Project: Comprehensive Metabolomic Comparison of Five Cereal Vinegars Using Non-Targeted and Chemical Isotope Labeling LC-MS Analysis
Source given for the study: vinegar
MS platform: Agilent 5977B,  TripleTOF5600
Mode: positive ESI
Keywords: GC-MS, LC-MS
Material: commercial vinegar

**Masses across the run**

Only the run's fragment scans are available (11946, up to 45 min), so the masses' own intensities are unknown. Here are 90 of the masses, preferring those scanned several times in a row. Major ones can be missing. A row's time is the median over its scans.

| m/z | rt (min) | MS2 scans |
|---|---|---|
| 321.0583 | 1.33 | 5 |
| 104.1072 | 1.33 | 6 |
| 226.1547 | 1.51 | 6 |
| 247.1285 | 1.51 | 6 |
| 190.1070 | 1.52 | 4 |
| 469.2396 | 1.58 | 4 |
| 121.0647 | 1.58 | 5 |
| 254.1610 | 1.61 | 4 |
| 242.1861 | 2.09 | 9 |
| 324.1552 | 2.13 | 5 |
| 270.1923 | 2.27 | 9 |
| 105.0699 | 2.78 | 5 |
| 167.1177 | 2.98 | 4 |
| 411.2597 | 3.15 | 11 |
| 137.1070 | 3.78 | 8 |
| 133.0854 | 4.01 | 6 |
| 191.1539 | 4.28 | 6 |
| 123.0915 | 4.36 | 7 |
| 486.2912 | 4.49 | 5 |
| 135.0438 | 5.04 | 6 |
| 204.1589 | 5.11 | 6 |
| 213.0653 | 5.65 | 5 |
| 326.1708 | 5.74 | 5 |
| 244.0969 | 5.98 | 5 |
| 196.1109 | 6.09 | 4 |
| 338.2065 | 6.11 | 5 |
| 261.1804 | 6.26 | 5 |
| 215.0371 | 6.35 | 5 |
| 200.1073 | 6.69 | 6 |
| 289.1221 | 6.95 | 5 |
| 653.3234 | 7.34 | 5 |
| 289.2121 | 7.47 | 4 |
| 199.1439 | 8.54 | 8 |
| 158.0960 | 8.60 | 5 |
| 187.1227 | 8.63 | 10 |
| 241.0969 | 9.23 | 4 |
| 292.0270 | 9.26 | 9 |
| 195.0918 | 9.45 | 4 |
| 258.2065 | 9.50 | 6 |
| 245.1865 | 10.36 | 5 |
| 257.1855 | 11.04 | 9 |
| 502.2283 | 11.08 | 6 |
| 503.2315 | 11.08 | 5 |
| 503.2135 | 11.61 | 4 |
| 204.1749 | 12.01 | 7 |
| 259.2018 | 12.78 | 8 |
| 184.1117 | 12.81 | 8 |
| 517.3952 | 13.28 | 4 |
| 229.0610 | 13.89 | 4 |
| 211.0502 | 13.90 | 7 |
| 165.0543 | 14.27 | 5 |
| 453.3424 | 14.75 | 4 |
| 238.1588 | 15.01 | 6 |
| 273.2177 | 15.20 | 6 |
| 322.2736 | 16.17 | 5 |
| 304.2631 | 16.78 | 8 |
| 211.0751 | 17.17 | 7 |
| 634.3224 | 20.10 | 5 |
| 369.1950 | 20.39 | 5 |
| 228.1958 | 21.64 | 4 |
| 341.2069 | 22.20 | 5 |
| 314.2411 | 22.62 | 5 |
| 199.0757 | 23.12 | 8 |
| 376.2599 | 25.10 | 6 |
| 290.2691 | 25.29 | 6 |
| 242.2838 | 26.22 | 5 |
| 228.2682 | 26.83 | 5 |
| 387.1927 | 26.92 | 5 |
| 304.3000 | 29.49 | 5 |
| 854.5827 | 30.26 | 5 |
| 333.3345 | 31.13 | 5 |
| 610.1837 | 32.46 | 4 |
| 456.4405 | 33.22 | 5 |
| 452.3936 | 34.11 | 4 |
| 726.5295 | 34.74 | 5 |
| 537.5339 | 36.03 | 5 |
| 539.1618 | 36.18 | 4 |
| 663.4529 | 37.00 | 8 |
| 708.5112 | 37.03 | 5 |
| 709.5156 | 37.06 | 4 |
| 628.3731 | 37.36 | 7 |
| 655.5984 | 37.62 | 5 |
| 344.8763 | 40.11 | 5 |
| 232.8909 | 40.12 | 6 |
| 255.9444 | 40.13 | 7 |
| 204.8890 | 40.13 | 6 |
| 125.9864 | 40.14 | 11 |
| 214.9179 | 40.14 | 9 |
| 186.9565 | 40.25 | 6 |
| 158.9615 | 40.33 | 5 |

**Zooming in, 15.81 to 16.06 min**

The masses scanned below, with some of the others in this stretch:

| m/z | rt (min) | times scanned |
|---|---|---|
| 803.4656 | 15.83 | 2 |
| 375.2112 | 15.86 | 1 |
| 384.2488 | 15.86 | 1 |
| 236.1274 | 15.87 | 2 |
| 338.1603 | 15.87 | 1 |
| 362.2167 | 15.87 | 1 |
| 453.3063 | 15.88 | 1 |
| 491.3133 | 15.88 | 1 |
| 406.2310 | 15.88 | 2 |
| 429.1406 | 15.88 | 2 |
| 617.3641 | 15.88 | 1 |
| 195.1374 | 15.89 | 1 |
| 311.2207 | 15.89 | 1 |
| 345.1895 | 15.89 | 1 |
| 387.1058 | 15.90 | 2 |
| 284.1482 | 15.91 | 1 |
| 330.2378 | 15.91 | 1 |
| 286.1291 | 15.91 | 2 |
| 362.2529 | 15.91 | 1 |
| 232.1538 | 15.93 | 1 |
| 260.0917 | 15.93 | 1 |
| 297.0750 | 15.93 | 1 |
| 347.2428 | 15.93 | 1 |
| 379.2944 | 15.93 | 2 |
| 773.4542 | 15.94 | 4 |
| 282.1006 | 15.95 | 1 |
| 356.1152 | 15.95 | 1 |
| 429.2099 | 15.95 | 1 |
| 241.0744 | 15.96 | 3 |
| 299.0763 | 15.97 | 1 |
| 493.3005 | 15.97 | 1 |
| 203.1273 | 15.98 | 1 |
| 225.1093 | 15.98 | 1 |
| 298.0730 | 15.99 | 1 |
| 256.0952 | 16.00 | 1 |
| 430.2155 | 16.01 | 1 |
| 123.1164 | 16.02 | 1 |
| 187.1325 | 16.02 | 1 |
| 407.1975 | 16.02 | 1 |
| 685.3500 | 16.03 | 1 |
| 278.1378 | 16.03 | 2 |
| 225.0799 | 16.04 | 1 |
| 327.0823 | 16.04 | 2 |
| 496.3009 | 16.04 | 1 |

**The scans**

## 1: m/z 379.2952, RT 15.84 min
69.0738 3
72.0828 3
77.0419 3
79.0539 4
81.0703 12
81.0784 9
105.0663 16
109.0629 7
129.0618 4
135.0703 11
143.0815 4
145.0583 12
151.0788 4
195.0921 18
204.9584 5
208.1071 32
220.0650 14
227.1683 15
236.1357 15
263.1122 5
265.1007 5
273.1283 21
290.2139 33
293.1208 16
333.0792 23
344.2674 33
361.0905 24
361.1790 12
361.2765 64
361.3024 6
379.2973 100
The ion is C22H39N2O3+. This scan alone may not settle the call.

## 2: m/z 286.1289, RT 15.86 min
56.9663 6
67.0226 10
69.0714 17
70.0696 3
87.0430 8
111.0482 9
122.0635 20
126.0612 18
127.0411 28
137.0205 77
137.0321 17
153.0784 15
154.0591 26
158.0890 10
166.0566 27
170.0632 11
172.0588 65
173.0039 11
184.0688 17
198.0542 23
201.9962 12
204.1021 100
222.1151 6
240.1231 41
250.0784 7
Tentative composition C13H20NO6+. This scan alone may not settle the call.

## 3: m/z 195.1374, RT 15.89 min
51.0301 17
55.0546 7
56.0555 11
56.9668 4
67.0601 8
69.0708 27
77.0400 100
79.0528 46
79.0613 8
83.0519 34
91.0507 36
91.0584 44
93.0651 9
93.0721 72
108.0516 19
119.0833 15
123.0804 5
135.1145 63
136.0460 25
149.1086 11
Tentative composition C12H19O2+. The call may need more than this one scan. Much of the strong signal is not assigned to this ion.

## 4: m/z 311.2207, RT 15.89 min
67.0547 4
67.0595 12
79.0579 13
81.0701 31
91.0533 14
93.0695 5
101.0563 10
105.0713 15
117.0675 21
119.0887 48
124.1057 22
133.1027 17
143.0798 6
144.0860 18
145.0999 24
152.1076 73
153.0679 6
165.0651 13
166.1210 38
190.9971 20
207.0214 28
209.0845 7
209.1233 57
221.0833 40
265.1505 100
Tentative composition C18H31O4+. This scan alone may not settle the call. Much of the strong signal is not assigned to this ion.

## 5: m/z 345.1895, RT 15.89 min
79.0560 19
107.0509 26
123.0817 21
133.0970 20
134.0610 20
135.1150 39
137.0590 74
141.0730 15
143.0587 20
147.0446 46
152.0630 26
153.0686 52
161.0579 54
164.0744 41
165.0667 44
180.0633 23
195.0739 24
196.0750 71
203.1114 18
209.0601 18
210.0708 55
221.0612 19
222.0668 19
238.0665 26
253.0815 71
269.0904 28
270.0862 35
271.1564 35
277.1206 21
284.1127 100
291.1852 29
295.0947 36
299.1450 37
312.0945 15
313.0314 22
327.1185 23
By mass alone: 133.0970 C5H13N2O2+, 123.0817 C8H11O+. Formula: undetermined. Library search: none.

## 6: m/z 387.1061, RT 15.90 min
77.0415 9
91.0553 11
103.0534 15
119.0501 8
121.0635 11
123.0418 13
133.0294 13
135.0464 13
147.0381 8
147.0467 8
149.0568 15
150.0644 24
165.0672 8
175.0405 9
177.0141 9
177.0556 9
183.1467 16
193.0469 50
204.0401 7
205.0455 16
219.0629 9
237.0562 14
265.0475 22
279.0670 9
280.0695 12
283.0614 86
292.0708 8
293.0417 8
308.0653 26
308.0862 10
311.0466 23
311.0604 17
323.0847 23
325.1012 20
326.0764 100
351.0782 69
Tentative composition C20H19O8+. This scan alone may not settle the call. Much of the strong signal is not assigned to this ion.

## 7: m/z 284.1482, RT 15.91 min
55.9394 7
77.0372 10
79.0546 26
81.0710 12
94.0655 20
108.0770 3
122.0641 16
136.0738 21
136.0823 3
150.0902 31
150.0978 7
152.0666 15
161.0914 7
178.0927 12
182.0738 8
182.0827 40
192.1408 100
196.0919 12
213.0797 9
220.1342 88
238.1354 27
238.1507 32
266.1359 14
Neutral losses: CH2O2 + H2O to 220.1342. By mass alone: 161.0914 C6H13N2O3+, 94.0655 C6H8N+, 81.0710 C6H9+, 79.0546 C6H7+. Formula: undetermined. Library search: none.

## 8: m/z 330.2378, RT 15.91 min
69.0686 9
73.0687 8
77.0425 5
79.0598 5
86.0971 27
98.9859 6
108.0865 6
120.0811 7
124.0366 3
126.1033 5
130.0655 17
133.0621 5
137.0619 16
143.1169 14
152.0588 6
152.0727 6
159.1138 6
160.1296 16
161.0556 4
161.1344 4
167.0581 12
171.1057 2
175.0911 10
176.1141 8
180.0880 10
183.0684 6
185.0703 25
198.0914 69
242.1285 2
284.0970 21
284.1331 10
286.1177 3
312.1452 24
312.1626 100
By mass alone: 130.0655 C9H8N+, 120.0811 C8H10N+, 86.0971 C5H12N+. Possible markers: 130.0655 (indole methylene), 86.0971 (leucine or isoleucine immonium). Formula: undetermined. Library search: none.

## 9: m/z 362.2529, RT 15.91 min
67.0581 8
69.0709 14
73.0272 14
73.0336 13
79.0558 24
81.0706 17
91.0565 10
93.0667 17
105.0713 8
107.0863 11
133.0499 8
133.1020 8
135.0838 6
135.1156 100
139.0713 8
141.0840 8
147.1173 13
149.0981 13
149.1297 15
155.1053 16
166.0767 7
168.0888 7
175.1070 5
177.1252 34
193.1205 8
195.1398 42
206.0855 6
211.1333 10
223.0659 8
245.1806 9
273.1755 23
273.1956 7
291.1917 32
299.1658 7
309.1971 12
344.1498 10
By mass alone: 147.1173 C11H15+, 133.1020 C10H13+, 107.0863 C8H11+, 81.0706 C6H9+, 69.0709 C5H9+. Formula: undetermined. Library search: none.

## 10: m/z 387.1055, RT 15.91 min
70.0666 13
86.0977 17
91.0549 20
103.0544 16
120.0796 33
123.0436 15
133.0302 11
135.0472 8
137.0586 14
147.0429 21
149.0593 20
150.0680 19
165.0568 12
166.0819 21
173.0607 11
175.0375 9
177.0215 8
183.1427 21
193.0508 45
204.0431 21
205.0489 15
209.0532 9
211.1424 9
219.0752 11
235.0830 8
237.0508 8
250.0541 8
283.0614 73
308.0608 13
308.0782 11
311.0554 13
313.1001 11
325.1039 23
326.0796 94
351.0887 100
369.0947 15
Neutral losses: H2O to 369.0947. By mass alone: 103.0544 C8H7+, 91.0549 C7H7+, 86.0977 C5H12N+. Possible markers: 91.0549 (benzyl or tropylium), 86.0977 (leucine or isoleucine immonium). Formula: undetermined. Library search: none.

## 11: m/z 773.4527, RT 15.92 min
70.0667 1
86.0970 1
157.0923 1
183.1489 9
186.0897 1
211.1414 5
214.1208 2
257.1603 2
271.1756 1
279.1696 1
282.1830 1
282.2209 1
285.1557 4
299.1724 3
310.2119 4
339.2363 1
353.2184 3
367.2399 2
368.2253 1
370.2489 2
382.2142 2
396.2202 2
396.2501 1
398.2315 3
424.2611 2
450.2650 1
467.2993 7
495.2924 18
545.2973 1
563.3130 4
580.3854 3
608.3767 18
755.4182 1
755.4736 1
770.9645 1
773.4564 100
Likely formula C38H60N8O9 ([M+H]+, ion C38H61N8O9+). (p = 0.93). Likely class: Polypeptides.
Peak formulas, by exact mass:
- 86.0970 C5H12N+
- 183.1489 C10H19N2O+
- 282.1830 C14H24N3O3+
- 282.2209 C20H28N+
- 370.2489 C22H32N3O2+
- 382.2142 C22H28N3O3+
- 424.2611 C25H34N3O3+
- 773.4564 C38H61N8O9+ precursor

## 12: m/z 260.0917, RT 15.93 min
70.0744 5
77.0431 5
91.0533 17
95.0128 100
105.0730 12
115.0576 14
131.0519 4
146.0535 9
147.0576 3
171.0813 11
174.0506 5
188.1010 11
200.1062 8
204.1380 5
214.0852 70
The ion is C14H14NO4+. (p = 0.92).
Peak formulas, by exact mass:
- 91.0533 C7H7+ (loss of C7H7NO4)
- 95.0128 C5H3O2+ (loss of C9H11NO2)
- 171.0813 C12H11O+ (loss of C2H3NO3)

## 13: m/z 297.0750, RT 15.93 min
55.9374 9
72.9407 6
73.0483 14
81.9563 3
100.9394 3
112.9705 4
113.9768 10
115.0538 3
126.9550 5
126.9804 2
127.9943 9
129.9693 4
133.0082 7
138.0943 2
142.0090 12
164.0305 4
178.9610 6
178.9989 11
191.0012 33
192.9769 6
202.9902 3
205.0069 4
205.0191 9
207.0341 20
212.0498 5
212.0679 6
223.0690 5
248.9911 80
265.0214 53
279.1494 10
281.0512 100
Reads as siloxane background ion. (p = 0.95)

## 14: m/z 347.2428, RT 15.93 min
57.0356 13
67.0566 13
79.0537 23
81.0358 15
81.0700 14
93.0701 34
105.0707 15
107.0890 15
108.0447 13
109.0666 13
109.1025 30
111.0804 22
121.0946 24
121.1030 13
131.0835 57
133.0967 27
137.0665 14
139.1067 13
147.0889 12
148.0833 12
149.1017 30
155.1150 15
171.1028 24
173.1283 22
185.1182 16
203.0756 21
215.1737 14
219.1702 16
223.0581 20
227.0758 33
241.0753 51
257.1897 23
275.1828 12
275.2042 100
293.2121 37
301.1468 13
Likely formula C18H34O6 ([M+H]+, ion C18H35O6+). Much of the strong signal is not assigned to this ion.

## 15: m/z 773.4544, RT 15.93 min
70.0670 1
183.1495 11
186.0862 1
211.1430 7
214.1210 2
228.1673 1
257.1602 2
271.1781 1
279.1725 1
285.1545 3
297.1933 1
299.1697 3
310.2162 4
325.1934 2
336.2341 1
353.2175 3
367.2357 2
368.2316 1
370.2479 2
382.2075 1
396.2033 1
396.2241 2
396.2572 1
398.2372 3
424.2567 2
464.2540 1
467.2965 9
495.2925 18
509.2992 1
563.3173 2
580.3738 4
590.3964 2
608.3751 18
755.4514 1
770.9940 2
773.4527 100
Likely formula C38H60N8O9 ([M+H]+, ion C38H61N8O9+). (p = 0.94). Likely class: Polypeptides.
Peak formulas, by exact mass:
- 183.1495 C10H19N2O+
- 271.1781 C12H23N4O3+
- 279.1725 C15H23N2O3+
- 310.2162 C21H28NO+
- 755.4514 C38H59N8O8+ (loss of H2O)
- 773.4527 C38H61N8O9+ precursor

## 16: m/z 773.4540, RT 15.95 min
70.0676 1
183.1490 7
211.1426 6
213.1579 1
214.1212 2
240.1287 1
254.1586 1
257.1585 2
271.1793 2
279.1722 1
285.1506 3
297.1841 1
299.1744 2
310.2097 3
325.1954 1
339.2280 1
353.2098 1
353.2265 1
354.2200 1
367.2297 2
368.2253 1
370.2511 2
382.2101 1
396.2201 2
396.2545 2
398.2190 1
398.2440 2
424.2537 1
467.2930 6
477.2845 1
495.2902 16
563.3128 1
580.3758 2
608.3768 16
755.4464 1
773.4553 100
Likely formula C38H60N8O9 ([M+H]+, ion C38H61N8O9+). (p = 0.93). Likely class: Polypeptides.
Peak formulas, by exact mass:
- 183.1490 C10H19N2O+
- 257.1585 C6H21N6O5+
- 279.1722 C15H23N2O3+
- 310.2097 C11H28N5O5+
- 370.2511 C22H32N3O2+
- 398.2440 C23H32N3O3+
- 755.4464 C38H59N8O8+ (loss of H2O)
- 773.4553 C38H61N8O9+ precursor

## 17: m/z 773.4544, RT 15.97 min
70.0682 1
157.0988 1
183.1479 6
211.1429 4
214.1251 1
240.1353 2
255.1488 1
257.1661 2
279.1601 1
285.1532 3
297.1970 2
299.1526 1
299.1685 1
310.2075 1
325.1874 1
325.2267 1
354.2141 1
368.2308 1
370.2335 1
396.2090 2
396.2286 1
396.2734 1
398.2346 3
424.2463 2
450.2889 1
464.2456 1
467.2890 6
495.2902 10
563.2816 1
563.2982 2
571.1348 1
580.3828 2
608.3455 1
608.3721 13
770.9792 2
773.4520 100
Likely formula C38H60N8O9 ([M+H]+, ion C38H61N8O9+). (p = 0.91). Likely class: Polypeptides.
Peak formulas, by exact mass:
- 240.1353 C11H18N3O3+
- 255.1488 C16H19N2O+
- 257.1661 C16H21N2O+
- 297.1970 C19H25N2O+
- 299.1685 C8H23N6O6+
- 396.2286 C23H30N3O3+
- 563.2816 C26H39N6O8+
- 773.4520 C38H61N8O9+ precursor

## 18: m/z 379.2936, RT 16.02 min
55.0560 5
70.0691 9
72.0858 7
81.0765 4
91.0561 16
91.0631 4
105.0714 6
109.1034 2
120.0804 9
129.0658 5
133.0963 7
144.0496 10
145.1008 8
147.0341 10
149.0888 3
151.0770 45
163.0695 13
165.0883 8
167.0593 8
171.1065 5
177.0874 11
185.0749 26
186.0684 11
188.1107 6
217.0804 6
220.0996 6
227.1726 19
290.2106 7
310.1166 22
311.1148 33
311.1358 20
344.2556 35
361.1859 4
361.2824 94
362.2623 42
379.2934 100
Tentative composition C22H39N2O3+. This scan alone may not settle the call.

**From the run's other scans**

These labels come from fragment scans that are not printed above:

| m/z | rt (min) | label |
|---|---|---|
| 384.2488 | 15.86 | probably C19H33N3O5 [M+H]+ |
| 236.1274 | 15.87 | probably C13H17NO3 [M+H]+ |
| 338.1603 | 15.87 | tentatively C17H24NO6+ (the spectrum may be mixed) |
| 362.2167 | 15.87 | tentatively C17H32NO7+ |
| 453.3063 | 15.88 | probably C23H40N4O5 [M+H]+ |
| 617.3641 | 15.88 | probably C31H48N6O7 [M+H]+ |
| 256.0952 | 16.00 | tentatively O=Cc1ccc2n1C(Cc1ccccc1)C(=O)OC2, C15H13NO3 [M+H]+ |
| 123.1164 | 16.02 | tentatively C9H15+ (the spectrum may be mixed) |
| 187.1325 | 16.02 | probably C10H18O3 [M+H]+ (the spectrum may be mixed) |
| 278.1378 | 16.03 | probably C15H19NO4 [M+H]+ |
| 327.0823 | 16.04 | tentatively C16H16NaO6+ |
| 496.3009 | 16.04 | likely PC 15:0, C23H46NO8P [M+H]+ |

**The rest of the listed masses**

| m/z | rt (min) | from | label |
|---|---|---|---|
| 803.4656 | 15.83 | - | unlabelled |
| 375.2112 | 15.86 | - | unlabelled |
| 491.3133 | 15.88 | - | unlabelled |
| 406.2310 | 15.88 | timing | probably [M+Na]+ of the molecule that gives 384.2488 (C19H33N3O5) |
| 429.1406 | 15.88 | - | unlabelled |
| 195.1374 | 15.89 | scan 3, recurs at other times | tentatively C12H19O2+ (the spectrum may be mixed) (perhaps background, or a peak's tail) |
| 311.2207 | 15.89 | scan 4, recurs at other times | tentatively C18H31O4+ (the spectrum may be mixed) (perhaps background, or a peak's tail) |
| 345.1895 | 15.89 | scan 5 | unlabelled |
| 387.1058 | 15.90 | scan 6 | tentatively C20H19O8+ (the spectrum may be mixed) |
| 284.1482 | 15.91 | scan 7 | unlabelled |
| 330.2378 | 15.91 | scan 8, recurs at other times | unlabelled (perhaps background, or a peak's tail) |
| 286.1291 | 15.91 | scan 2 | tentatively C13H20NO6+ |
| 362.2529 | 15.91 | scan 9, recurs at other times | unlabelled (perhaps background, or a peak's tail) |
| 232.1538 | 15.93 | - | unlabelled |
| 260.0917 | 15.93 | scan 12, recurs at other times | C14H14NO4+ (perhaps background, or a peak's tail) |
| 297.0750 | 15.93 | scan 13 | probably a siloxane background ion |
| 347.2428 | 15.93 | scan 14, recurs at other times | probably C18H34O6 [M+H]+ (the spectrum may be mixed) (perhaps background, or a peak's tail) |
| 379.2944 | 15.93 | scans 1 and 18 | probably C22H39N2O3+ |
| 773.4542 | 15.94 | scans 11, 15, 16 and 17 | probably C38H60N8O9 [M+H]+ |
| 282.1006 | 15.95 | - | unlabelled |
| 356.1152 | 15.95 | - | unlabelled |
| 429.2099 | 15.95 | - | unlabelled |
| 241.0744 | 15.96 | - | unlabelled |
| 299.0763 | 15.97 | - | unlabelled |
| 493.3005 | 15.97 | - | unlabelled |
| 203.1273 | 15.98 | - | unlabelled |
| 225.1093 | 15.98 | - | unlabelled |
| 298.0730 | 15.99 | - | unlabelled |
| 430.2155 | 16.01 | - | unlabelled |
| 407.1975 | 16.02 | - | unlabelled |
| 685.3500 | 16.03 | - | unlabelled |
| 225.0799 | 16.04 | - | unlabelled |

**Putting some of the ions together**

- At 15.86 min, 2 masses probably come from one molecule, C19H33N3O5: 384.2488 [M+H]+ and 406.2310 [M+Na]+.